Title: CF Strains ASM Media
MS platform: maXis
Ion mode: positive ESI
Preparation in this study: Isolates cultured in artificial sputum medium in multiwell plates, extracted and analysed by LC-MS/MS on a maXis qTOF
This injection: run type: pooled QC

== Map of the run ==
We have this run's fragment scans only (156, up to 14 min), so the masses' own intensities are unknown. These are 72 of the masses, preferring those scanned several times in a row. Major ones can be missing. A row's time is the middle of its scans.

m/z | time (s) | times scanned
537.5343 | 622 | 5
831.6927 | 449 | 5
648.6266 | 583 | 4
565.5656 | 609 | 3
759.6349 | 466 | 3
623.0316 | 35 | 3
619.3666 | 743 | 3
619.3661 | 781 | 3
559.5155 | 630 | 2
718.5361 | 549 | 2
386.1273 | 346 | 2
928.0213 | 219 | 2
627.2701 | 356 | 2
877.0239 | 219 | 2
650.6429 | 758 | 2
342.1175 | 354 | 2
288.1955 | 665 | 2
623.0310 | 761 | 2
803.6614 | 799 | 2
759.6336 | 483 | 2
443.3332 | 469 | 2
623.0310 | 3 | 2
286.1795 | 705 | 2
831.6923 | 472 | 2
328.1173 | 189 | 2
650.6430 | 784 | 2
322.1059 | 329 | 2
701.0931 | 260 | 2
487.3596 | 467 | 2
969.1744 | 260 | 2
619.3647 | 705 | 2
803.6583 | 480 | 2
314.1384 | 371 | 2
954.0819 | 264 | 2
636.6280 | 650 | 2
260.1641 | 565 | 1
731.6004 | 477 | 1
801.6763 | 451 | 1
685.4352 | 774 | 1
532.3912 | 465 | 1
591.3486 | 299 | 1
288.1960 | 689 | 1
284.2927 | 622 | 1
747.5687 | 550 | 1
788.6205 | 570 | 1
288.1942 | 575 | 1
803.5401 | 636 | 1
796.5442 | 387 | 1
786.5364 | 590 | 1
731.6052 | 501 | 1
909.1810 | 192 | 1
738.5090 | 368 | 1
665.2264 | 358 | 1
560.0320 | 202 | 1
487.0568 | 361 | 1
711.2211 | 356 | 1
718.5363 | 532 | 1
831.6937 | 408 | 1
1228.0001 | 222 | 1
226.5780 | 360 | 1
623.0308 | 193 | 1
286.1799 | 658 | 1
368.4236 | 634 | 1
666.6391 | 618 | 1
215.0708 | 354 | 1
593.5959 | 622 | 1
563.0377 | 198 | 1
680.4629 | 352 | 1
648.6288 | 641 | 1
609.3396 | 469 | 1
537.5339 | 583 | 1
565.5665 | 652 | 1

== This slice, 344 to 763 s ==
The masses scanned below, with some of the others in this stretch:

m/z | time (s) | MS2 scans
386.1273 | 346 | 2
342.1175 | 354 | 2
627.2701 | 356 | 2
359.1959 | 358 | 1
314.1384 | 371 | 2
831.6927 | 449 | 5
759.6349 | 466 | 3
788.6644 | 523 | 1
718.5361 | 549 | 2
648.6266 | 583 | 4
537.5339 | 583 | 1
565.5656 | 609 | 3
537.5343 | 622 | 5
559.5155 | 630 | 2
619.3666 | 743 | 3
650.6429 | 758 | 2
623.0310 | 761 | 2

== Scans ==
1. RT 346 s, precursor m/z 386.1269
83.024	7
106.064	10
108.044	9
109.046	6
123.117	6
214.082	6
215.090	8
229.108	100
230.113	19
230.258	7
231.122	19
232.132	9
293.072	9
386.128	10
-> Ion C18H20N5O3S+, likely [M+H]+ of C18H19N5O3S; structure open. Estimated probability 0.80.
Peak assignments: 83.024: C3H3N2O+ | 106.064: C7H8N+ | 108.044: C6H6NO+ | 123.117: C9H15+ | 215.090: C14H15S+ | 229.108: C12H13N4O+ | 231.122: C15H19S+ | 386.128: C18H20N5O3S+ (precursor)
Chance of each structure for C18H19N5O3S [M+H]+: COc1ccc(C)c(Nc2nccnc2NS(=O)(=O)c2cccc(N)c2)c1, p=10% | not listed, p=90%

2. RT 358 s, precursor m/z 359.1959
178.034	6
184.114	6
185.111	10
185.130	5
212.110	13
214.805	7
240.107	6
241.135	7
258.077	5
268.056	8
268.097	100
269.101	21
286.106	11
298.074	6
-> Ion formula probably C20H27N2O4+. This scan alone may not settle the call. Much of the strong signal is not assigned to this ion.

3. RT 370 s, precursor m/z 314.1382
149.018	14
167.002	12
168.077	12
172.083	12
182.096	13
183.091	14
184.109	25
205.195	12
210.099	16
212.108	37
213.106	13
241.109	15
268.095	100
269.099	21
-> [M+H]+ of C18H19NO4; a weak lead is Coumarin 314, CCOC(=O)c1cc2cc3c4c(c2oc1=O)CCCN4CCC3 or something close to it. Estimated probability 0.61. Likely class: Coumarins and derivatives.
Peak assignments: 182.096: C13H12N+ | 212.108: C14H14NO+ | 268.095: C16H14NO3+ (loss of C2H6O)
Chance of each structure for C18H19NO4 [M+H]+: Coumarin 314, CCOC(=O)c1cc2cc3c4c(c2oc1=O)CCCN4CCC3, p=44% | not listed, p=56%

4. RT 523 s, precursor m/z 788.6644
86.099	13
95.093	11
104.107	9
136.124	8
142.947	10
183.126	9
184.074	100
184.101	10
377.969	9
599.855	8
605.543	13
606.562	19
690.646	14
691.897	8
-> Ion C44H91N3O6P+, likely [M+NH4]+ of C44H87N2O6P; structure open. Estimated probability 0.74.
Peak assignments: 104.107: C5H14NO+ | 184.074: C5H15NO4P+

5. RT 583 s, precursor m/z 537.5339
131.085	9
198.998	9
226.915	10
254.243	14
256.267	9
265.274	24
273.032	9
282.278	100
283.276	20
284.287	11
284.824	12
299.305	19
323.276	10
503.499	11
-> Ion C34H69N2O2+, likely [M+H]+ of C34H68N2O2; structure open. Estimated probability 0.74.
Peak assignments: 131.085: C10H11+ | 282.278: C18H36NO+ | 283.276: C17H35N2O+ | 299.305: C18H39N2O+
Chance of each structure for C34H68N2O2 [M+H]+: N-[2-(hexadecanoylamino)ethyl]hexadecanamide, CCCCCCCCCCCCCCCC(=O)NCCNC(=O)CCCCCCCCCCCCCCC, p=38% | 2-hexyl-N-[2-(2-hexyldecanoylamino)ethyl]decanamide, CCCCCCCCC(CCCCCC)C(=O)NCCNC(=O)C(CCCCCC)CCCCCCCC, p=3% | not listed, p=59%

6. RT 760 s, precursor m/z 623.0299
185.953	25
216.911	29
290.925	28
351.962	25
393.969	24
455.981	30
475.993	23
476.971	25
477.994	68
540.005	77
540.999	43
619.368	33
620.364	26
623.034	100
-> Neutral losses: C6H10O4 to 476.971.

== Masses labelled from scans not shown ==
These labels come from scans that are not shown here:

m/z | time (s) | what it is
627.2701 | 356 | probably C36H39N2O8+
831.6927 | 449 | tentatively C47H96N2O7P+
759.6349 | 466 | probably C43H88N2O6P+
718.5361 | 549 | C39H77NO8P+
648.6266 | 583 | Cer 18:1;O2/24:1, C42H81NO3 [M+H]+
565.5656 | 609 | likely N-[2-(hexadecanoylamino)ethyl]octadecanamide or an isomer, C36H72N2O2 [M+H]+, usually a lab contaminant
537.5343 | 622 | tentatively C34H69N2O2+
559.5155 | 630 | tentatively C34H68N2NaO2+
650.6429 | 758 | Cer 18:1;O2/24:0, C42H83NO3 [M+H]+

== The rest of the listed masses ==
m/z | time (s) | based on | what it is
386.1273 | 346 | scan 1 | probably C18H19N5O3S [M+H]+
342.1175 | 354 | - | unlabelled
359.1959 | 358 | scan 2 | tentatively C20H27N2O4+ (the spectrum may be mixed)
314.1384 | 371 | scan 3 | tentatively Coumarin 314 or an isomer, C18H19NO4 [M+H]+, usually a lab contaminant
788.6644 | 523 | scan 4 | probably C44H87N2O6P [M+NH4]+
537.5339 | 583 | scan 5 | probably C34H68N2O2 [M+H]+
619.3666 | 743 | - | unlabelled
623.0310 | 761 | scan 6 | unlabelled